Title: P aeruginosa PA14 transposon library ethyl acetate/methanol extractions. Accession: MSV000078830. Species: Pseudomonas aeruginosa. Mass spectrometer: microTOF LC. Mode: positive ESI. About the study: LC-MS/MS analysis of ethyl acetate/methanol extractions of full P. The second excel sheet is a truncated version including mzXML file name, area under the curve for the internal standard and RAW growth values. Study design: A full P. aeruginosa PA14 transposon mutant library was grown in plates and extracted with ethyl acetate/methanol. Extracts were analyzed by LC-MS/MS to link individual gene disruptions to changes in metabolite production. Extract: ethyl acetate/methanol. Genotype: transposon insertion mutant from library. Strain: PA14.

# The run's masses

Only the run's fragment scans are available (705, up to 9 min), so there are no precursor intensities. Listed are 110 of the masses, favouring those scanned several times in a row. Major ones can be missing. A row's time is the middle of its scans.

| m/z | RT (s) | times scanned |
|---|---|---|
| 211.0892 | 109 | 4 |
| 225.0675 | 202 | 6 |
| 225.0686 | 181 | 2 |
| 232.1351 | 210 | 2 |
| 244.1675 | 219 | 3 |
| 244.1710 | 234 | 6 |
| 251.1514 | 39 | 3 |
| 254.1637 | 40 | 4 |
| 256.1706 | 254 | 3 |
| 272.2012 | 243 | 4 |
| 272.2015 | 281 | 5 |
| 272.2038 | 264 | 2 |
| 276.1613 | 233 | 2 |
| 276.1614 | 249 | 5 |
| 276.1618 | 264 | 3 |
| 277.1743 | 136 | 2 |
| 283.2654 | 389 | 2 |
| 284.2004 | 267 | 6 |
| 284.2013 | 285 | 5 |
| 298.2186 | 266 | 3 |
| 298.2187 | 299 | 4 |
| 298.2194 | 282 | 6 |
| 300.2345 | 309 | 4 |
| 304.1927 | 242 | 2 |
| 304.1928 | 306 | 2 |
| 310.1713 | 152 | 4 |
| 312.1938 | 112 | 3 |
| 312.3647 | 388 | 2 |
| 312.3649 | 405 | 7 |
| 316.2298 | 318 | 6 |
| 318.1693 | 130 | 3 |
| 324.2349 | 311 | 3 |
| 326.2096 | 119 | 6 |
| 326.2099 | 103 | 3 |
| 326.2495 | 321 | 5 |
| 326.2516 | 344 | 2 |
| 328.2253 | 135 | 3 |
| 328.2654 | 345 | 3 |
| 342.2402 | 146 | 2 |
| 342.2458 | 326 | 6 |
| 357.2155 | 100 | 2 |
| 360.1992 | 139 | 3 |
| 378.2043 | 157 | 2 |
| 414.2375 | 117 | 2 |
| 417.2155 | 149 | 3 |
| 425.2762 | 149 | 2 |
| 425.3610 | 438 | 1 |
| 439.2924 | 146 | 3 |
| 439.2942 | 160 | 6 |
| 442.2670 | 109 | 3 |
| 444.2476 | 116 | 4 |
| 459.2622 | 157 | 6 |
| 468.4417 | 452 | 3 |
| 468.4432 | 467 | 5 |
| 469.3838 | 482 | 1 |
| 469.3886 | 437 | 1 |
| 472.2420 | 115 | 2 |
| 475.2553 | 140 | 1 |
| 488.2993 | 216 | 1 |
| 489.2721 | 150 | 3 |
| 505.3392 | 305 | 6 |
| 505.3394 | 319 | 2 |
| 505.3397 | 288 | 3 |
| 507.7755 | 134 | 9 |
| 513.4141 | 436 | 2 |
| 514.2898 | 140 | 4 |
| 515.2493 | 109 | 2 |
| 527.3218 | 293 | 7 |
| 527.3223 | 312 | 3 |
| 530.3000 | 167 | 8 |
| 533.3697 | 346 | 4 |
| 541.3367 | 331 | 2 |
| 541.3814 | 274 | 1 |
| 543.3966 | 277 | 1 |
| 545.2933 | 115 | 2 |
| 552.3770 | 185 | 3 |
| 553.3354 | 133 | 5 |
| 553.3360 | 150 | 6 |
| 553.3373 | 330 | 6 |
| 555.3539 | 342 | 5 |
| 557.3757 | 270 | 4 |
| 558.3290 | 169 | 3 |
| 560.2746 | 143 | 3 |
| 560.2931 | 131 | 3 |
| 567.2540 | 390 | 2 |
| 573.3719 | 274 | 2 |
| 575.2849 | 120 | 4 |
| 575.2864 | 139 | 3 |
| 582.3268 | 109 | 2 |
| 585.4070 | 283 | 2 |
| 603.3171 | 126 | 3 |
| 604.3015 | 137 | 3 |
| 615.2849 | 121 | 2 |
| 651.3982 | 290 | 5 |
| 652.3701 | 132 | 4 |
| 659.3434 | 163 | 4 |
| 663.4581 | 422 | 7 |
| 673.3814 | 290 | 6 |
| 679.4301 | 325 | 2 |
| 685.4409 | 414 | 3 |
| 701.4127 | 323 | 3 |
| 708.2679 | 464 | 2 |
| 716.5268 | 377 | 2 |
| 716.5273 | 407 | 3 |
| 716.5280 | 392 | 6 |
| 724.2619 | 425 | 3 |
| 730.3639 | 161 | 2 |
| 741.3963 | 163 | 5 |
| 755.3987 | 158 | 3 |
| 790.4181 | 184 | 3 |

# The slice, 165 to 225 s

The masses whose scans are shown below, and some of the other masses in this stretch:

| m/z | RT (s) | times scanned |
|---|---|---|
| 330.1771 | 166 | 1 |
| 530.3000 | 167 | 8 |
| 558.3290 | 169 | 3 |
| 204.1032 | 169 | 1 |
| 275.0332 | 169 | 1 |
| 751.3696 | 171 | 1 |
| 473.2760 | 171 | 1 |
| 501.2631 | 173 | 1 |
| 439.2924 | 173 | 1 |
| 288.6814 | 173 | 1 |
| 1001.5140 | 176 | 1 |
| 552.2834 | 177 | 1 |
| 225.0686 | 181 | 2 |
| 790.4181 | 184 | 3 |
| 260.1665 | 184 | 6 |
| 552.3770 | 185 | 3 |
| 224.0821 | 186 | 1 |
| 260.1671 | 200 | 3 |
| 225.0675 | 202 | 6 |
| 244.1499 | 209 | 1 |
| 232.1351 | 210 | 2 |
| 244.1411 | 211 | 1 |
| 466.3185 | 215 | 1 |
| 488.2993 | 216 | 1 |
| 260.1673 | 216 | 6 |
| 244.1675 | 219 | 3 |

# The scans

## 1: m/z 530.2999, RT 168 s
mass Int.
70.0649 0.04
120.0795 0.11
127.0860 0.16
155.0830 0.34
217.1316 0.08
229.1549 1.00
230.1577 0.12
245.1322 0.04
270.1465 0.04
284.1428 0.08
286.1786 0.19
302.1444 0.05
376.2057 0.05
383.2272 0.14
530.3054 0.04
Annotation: [M+H]+ of C27H39N5O6; a weak lead is CCC(C)C(NC(=O)C1CCCN1C(=O)CNC(=O)C1CCCN1C(=O)C(N)Cc1ccccc1)C(=O)O or something close to it.
Annotated peaks:
- 120.0795 = C8H10N+
- 127.0860 = C6H11N2O+
- 155.0830 = C7H11N2O2+
- 229.1549 = C11H21N2O3+
- 284.1428 = C21H18N+
- 302.1444 = C11H20N5O5+
Structure candidates for C27H39N5O6 [M+H]+, most likely first:
- CCC(C)C(NC(=O)C1CCCN1C(=O)CNC(=O)C1CCCN1C(=O)C(N)Cc1ccccc1)C(=O)O, p=36%
- CC(C)CC(NC(=O)C1CCCN1C(=O)CNC(=O)C1CCCN1C(=O)C(N)Cc1ccccc1)C(=O)O (in silico), p=8%
- CCC(C)C(NC(=O)C1CCCN1C(=O)C(Cc1ccccc1)NC(=O)C1CCCN1C(=O)CN)C(=O)O, p=4%
- none of these, p=52%

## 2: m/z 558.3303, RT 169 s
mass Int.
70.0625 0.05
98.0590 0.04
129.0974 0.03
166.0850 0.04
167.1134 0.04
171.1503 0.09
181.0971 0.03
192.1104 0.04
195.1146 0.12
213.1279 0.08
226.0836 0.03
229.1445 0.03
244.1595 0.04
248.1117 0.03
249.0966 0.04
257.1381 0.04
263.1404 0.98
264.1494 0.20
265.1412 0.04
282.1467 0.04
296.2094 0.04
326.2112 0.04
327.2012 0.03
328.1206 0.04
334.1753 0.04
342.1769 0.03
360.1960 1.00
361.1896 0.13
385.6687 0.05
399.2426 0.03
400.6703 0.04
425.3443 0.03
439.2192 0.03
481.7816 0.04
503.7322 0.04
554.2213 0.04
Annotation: [M+H]+ of C29H43N5O6; a weak lead is CC(C)C(N)C(=O)NC(C(=O)N1CCCC1C(=O)N1CCCC1C(=O)NC(Cc1ccccc1)C(=O)O)C(C)C or something close to it.
Annotated peaks:
- 98.0590 = C5H8NO+
- 167.1134 = C4H15N4O3+
- 171.1503 = C9H19N2O+
- 213.1279 = C15H17O+
- 249.0966 = C11H13N4O3+
- 264.1494 = C17H18N3+
- 360.1960 = C19H26N3O4+
- 361.1896 = C18H25N4O4+

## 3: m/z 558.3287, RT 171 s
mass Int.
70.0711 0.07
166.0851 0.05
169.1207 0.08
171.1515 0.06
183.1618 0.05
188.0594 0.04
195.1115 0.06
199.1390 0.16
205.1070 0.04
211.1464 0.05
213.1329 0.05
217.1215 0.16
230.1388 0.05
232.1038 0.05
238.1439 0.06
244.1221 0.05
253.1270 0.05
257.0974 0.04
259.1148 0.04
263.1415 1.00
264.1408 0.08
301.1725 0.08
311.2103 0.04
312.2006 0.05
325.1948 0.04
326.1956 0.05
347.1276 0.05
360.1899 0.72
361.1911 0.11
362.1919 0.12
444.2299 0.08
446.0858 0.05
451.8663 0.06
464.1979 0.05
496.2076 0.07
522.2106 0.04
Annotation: [M+H]+ of C29H43N5O6; probably CC(C)C(N)C(=O)NC(C(=O)N1CCCC1C(=O)N1CCCC1C(=O)NC(Cc1ccccc1)C(=O)O)C(C)C or a near isomer. This scan alone may not settle the call.
Annotated peaks:
- 166.0851 = C9H12NO2+
- 213.1329 = C9H17N4O2+
- 217.1215 = C14H17O2+
- 232.1038 = C7H14N5O4+
- 238.1439 = C13H20NO3+
- 244.1221 = C12H14N5O+
- 257.0974 = C19H13O+
- 264.1408 = C18H18NO+
- 347.1276 = C17H19N2O6+
- 444.2299 = C27H30N3O3+

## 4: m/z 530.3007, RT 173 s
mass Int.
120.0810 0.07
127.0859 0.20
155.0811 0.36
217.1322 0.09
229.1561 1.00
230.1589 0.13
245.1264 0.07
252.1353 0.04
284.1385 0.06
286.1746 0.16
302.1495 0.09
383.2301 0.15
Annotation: [M+H]+ of C27H39N5O6; a weak lead is CCC(C)C(NC(=O)C1CCCN1C(=O)CNC(=O)C1CCCN1C(=O)C(N)Cc1ccccc1)C(=O)O or something close to it.
Annotated peaks:
- 120.0810 = C8H10N+
- 127.0859 = C6H11N2O+
- 155.0811 = C7H11N2O2+
- 217.1322 = C13H17N2O+
- 302.1495 = C16H20N3O3+
Structure candidates for C27H39N5O6 [M+H]+, most likely first:
- CCC(C)C(NC(=O)C1CCCN1C(=O)CNC(=O)C1CCCN1C(=O)C(N)Cc1ccccc1)C(=O)O, p=36%
- CC(C)CC(NC(=O)C1CCCN1C(=O)CNC(=O)C1CCCN1C(=O)C(N)Cc1ccccc1)C(=O)O (in silico), p=8%
- CCC(C)C(NC(=O)C1CCCN1C(=O)C(Cc1ccccc1)NC(=O)C1CCCN1C(=O)CN)C(=O)O, p=4%
- none of these, p=52%

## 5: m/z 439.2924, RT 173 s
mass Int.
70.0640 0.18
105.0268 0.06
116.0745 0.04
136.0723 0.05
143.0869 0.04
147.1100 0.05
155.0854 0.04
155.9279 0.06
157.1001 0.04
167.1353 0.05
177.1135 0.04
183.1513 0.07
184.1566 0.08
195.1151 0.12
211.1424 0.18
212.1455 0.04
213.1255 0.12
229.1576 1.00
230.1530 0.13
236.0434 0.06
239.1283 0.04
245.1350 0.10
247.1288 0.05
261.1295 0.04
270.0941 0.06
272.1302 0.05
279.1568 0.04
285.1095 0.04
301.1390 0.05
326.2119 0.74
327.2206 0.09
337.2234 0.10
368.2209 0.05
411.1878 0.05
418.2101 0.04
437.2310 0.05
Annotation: C22H39N4O5+; most likely C22H38N4O5 as [M+H]+. No structure assigned. This scan alone may not settle the call.
Annotated peaks:
- 70.0640 = C4H8N+
- 136.0723 = C3H10N3O3+
- 155.0854 = C12H11+
- 157.1001 = C12H13+
- 183.1513 = C10H19N2O+
- 195.1151 = C15H15+
- 229.1576 = C16H21O+
- 230.1530 = C15H20NO+
- 247.1288 = C10H19N2O5+
- 326.2119 = C21H28NO2+
- 327.2206 = C19H27N4O+
- 337.2234 = C17H29N4O3+

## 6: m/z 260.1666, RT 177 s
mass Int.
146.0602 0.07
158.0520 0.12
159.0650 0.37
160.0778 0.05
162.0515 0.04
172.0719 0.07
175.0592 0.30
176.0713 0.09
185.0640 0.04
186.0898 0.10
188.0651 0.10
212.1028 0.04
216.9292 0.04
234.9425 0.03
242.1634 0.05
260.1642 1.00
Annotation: Probably not a sample metabolite as such: calcium adduct ion, CaC15H26N+.

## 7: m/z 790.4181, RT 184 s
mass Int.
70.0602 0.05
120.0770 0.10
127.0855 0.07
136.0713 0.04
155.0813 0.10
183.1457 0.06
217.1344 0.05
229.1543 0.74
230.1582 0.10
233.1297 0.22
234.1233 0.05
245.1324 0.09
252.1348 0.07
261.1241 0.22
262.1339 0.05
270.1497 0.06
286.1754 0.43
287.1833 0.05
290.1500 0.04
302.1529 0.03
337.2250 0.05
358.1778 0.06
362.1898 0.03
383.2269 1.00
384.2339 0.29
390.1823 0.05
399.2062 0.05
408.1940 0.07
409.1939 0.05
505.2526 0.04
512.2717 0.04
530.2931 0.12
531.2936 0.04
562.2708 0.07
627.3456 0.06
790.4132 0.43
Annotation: [M+H]+ of C41H55N7O9; probably CCC(C)C(NC(=O)C1CCCN1C(=O)CNC(=O)C1CCCN1C(=O)C(Cc1ccccc1)NC(=O)C1CCCN1C(=O)C(N)Cc1ccc(O)cc1)C(=O)O or a near isomer.
Annotated peaks:
- 120.0770 = C3H10N3O2+
- 127.0855 = C6H11N2O+
- 136.0713 = C3H10N3O3+
- 155.0813 = C7H11N2O2+
- 217.1344 = C13H17N2O+
- 229.1543 = C11H21N2O3+
- 234.1233 = C12H16N3O2+
- 245.1324 = C19H17+
- 252.1348 = C12H18N3O3+
- 261.1241 = C14H17N2O3+
- 262.1339 = C17H16N3+
- 290.1500 = C15H20N3O3+
- 790.4132 = C41H56N7O9+ (precursor)

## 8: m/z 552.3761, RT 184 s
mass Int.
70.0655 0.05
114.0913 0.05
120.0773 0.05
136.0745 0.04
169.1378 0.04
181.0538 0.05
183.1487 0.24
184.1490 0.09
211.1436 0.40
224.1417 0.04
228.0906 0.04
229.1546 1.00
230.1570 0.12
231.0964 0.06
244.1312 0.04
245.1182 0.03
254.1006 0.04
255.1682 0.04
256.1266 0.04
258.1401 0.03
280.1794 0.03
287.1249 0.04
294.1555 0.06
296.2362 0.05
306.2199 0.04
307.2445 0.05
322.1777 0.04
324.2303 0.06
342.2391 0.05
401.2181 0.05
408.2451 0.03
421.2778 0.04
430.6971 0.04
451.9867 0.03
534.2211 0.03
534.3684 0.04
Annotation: C28H50N5O6+; most likely C28H49N5O6 as [M+H]+. No structure assigned.
Annotated peaks:
- 70.0655 = C4H8N+
- 114.0913 = C6H12NO+
- 120.0773 = C3H10N3O2+
- 183.1487 = C10H19N2O+
- 211.1436 = C11H19N2O2+
- 229.1546 = C11H21N2O3+
- 231.0964 = C9H15N2O5+
- 294.1555 = C13H20N5O3+
- 306.2199 = C17H28N3O2+
- 307.2445 = C16H35O5+
- 324.2303 = C17H30N3O3+
Structure candidates for C28H49N5O6 [M+H]+, most likely first:
- CC(C)CC(N)C(=O)N1CCCC1C(=O)NC(CC(C)C)C(=O)N1CCCC1C(=O)NC(CC(C)C)C(=O)O, p=15%
- CCC(C)C(N)C(=O)N1CCCC1C(=O)NC(C(=O)N1CCCC1C(=O)NC(C(=O)O)C(C)CC)C(C)CC (in silico), p=3%
- none of these, p=82%

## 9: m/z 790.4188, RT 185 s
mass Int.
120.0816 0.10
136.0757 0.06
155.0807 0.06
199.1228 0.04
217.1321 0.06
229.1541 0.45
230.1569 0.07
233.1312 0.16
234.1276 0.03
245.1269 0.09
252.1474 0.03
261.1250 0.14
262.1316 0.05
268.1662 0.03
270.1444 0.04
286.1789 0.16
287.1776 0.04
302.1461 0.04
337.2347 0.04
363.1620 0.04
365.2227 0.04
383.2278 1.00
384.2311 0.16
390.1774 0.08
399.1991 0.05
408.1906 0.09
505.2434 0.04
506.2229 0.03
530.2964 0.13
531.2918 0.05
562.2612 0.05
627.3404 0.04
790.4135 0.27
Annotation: [M+H]+ of C41H55N7O9; a weak lead is CCC(C)C(NC(=O)C1CCCN1C(=O)CNC(=O)C1CCCN1C(=O)C(Cc1ccccc1)NC(=O)C1CCCN1C(=O)C(N)Cc1ccc(O)cc1)C(=O)O or something close to it.
Annotated peaks:
- 120.0816 = C8H10N+
- 136.0757 = C8H10NO+
- 155.0807 = C7H11N2O2+
- 199.1228 = C13H15N2+
- 229.1541 = C11H21N2O3+
- 790.4135 = C41H56N7O9+ (precursor)

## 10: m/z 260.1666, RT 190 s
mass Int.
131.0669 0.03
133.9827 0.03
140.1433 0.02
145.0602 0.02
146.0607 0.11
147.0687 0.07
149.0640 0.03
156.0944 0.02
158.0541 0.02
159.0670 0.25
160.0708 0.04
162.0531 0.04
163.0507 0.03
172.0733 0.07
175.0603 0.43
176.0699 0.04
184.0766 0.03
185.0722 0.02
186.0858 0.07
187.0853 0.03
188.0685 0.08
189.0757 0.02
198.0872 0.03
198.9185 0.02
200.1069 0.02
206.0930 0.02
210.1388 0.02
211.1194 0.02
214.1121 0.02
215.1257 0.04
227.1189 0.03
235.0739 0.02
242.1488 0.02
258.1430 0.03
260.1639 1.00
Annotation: Probably not a sample metabolite as such: calcium adduct ion, CaC15H26N+.

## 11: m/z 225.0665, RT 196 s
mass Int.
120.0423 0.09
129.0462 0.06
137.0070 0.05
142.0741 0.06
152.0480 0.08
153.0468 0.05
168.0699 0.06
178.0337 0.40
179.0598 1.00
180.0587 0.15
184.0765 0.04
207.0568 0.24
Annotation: C13H9N2O2+; most likely C13H8N2O2 as [M+H]+. No structure assigned. This scan alone may not settle the call.
Annotated peaks:
- 129.0462 = C8H5N2+ (loss of C5H4O2)
- 152.0480 = C11H6N+ (loss of C2H3NO2)
- 179.0598 = C12H7N2+ (loss of CH2O2)
- 207.0568 = C13H7N2O+ (loss of H2O)
Structure candidates for C13H8N2O2 [M+H]+, most likely first:
- phenazine-1-carboxylic acid, O=C(O)c1cccc2nc3ccccc3nc12, p=29%
- none of these, p=71%

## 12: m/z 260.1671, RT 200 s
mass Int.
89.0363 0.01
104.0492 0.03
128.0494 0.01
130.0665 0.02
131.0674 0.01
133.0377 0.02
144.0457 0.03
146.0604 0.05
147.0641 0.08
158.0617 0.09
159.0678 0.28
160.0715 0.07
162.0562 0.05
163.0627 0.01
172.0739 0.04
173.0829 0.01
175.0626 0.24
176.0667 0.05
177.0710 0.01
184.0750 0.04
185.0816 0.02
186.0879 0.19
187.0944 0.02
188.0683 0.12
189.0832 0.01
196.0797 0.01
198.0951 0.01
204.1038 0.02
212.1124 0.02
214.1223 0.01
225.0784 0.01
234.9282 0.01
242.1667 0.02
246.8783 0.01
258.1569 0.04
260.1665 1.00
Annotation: Probably not a sample metabolite as such: calcium adduct ion, CaC15H26N+.

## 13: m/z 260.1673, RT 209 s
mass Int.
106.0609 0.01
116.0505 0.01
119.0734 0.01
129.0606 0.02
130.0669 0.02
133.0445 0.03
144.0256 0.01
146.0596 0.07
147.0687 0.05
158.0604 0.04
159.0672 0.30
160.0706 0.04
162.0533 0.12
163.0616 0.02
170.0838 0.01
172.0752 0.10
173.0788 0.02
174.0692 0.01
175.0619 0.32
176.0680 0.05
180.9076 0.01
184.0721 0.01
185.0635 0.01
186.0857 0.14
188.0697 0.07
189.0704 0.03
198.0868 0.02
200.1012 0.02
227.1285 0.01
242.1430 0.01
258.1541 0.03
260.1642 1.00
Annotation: Probably not a sample metabolite as such: calcium adduct ion, CaC15H26N+.

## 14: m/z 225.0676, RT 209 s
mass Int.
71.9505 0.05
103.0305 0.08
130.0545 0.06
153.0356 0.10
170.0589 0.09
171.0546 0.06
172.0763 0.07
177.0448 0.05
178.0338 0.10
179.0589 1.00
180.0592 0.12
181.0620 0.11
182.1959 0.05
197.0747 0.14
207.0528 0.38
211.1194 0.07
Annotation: Best structure, with high confidence: phenazine-1-carboxylic acid, O=C(O)c1cccc2nc3ccccc3nc12 (C13H8N2O2, [M+H]+). Likely class: Diazanaphthalenes. This scan alone may not settle the call.
Annotated peaks:
- 170.0589 = C11H8NO+ (loss of C2HNO)
- 171.0546 = C10H7N2O+ (loss of C3H2O)
- 179.0589 = C12H7N2+ (loss of CH2O2)
- 207.0528 = C13H7N2O+ (loss of H2O)
Structure candidates for C13H8N2O2 [M+H]+, most likely first:
- phenazine-1-carboxylic acid, O=C(O)c1cccc2nc3ccccc3nc12, p=92%
- none of these, p=8%

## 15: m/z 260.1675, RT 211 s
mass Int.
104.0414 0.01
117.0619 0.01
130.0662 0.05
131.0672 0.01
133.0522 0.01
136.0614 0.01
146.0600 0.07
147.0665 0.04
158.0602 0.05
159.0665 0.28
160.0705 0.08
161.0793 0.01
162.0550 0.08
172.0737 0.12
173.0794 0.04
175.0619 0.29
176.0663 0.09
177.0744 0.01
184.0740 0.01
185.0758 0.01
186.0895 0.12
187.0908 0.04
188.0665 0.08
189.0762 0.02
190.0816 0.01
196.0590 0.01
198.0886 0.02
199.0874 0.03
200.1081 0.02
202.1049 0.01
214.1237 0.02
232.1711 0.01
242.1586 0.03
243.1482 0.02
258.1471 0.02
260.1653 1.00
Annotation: Probably not a sample metabolite as such: calcium adduct ion, CaC15H26N+.

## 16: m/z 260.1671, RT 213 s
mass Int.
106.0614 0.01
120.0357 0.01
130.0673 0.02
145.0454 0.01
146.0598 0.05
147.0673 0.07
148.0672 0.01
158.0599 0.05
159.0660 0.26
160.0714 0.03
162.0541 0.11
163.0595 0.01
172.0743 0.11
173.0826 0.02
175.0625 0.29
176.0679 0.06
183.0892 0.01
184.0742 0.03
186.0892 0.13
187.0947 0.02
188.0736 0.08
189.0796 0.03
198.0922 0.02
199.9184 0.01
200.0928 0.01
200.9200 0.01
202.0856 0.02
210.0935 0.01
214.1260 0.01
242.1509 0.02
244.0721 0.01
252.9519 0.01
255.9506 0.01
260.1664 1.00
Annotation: Probably not a sample metabolite as such: calcium adduct ion, CaC15H26N+.

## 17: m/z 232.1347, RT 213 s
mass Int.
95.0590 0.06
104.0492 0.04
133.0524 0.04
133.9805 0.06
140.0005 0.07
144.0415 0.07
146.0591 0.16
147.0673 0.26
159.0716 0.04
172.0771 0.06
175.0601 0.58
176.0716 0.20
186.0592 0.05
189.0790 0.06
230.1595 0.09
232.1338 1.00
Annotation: Tentative composition C14H18NO2+. This scan alone may not settle the call.

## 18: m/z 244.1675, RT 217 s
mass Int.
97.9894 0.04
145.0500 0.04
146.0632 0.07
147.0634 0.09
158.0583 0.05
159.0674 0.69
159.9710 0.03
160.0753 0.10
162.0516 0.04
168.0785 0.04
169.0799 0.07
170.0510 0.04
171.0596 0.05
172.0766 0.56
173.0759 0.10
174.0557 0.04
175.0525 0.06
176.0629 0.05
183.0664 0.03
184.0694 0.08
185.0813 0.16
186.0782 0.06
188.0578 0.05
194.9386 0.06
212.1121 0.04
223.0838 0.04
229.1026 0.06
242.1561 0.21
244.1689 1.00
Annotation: Likely HHQ, CCCCCCCc1cc(=O)c2ccccc2[nH]1 (C16H21NO, [M+H]+). Likely class: Quinolines and derivatives.
Annotated peaks:
- 158.0583 = C10H8NO+ (piece *Cc1cc(=O)c2ccccc2[nH]1)
- 160.0753 = C10H10NO+ (piece *Cc1cc(=O)c2ccccc2[nH]1)
- 172.0766 = C11H10NO+ (piece *CCc1cc(=O)c2ccccc2[nH]1)
- 244.1689 = C16H22NO+ (precursor)
Structure candidates for C16H21NO [M+H]+, most likely first:
- HHQ, CCCCCCCc1cc(=O)c2ccccc2[nH]1, p=83%
- none of these, p=17%

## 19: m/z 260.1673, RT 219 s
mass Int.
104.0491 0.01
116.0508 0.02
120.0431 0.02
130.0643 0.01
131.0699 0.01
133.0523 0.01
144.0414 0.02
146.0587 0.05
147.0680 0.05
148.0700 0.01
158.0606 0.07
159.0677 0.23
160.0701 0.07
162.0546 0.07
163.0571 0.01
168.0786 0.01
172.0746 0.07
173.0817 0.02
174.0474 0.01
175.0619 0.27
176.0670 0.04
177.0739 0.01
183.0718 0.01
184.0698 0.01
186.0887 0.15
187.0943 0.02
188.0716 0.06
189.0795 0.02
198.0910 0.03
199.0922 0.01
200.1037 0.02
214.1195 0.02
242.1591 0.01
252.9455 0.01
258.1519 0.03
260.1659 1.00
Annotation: Probably not a sample metabolite as such: calcium adduct ion, CaC15H26N+.

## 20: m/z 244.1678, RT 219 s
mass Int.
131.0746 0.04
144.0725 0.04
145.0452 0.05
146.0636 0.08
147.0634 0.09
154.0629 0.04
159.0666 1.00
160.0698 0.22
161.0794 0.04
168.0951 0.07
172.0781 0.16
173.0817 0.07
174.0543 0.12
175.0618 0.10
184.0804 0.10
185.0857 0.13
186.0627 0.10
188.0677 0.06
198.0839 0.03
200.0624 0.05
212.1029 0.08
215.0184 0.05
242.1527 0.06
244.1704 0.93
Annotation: Tentative composition C16H22NO+. This scan alone may not settle the call.

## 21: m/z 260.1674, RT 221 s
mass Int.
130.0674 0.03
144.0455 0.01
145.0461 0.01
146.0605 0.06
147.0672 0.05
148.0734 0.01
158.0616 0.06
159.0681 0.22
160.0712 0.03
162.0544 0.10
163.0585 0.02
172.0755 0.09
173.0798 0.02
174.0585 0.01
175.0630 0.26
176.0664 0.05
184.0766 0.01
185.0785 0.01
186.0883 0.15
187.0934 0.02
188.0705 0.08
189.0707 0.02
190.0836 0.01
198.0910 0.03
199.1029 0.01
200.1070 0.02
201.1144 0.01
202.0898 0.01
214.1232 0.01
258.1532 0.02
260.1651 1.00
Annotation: Probably not a sample metabolite as such: calcium adduct ion, CaC15H26N+.

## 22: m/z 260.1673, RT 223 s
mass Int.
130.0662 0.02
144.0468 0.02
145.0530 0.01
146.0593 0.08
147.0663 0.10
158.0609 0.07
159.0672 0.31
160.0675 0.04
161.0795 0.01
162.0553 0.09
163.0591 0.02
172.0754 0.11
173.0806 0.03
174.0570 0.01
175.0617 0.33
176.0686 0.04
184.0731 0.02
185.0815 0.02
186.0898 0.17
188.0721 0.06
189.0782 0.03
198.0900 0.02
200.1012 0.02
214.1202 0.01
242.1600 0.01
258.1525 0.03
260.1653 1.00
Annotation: Probably not a sample metabolite as such: calcium adduct ion, CaC15H26N+.

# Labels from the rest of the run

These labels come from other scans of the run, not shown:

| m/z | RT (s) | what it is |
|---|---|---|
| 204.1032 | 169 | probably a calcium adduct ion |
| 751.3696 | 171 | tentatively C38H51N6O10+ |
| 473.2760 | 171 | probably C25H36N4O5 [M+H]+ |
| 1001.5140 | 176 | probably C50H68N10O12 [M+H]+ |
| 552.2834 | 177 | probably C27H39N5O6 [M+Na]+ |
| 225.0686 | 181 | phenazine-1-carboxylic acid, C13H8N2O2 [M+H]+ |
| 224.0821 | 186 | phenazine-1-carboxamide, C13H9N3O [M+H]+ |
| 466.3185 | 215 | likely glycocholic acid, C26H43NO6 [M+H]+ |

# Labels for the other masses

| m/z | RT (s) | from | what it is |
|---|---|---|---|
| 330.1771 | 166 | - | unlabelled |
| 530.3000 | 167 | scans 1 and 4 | tentatively CCC(C)C(NC(=O)C1CCCN1C(=O)CNC(=O)C1CCCN1C(=O)C(N)Cc1ccccc1)C(=O)O or an isomer, C27H39N5O6 [M+H]+ |
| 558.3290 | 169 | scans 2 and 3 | likely CC(C)C(N)C(=O)NC(C(=O)N1CCCC1C(=O)N1CCCC1C(=O)NC(Cc1ccccc1)C(=O)O)C(C)C or an isomer, C29H43N5O6 [M+H]+ |
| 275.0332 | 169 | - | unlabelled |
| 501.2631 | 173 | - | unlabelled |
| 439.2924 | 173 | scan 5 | probably C22H38N4O5 [M+H]+ |
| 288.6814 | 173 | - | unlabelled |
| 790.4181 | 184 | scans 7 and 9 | likely CCC(C)C(NC(=O)C1CCCN1C(=O)CNC(=O)C1CCCN1C(=O)C(Cc1ccccc1)NC(=O)C1CCCN1C(=O)C(N)Cc1ccc(O)cc1)C(=O)O or an isomer, C41H55N7O9 [M+H]+ |
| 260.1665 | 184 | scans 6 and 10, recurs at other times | probably a calcium adduct ion (perhaps background, or a peak's tail) |
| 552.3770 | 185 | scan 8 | probably C28H49N5O6 [M+H]+ |
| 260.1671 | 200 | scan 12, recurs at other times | probably a calcium adduct ion (perhaps background, or a peak's tail) |
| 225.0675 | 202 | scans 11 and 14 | likely phenazine-1-carboxylic acid, C13H8N2O2 [M+H]+ |
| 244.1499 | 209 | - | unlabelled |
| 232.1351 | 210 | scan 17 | tentatively C14H18NO2+ |
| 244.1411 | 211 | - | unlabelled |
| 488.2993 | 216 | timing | probably [M+Na]+ of the molecule that gives 466.3185 (likely glycocholic acid) |
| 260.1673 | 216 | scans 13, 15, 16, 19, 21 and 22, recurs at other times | probably a calcium adduct ion (perhaps background, or a peak's tail) |
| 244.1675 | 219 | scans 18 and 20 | likely HHQ, C16H21NO [M+H]+ |

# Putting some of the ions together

- At 215 s, 2 masses probably come from one molecule, likely glycocholic acid (C26H43NO6): 466.3185 [M+H]+ and 488.2993 [M+Na]+.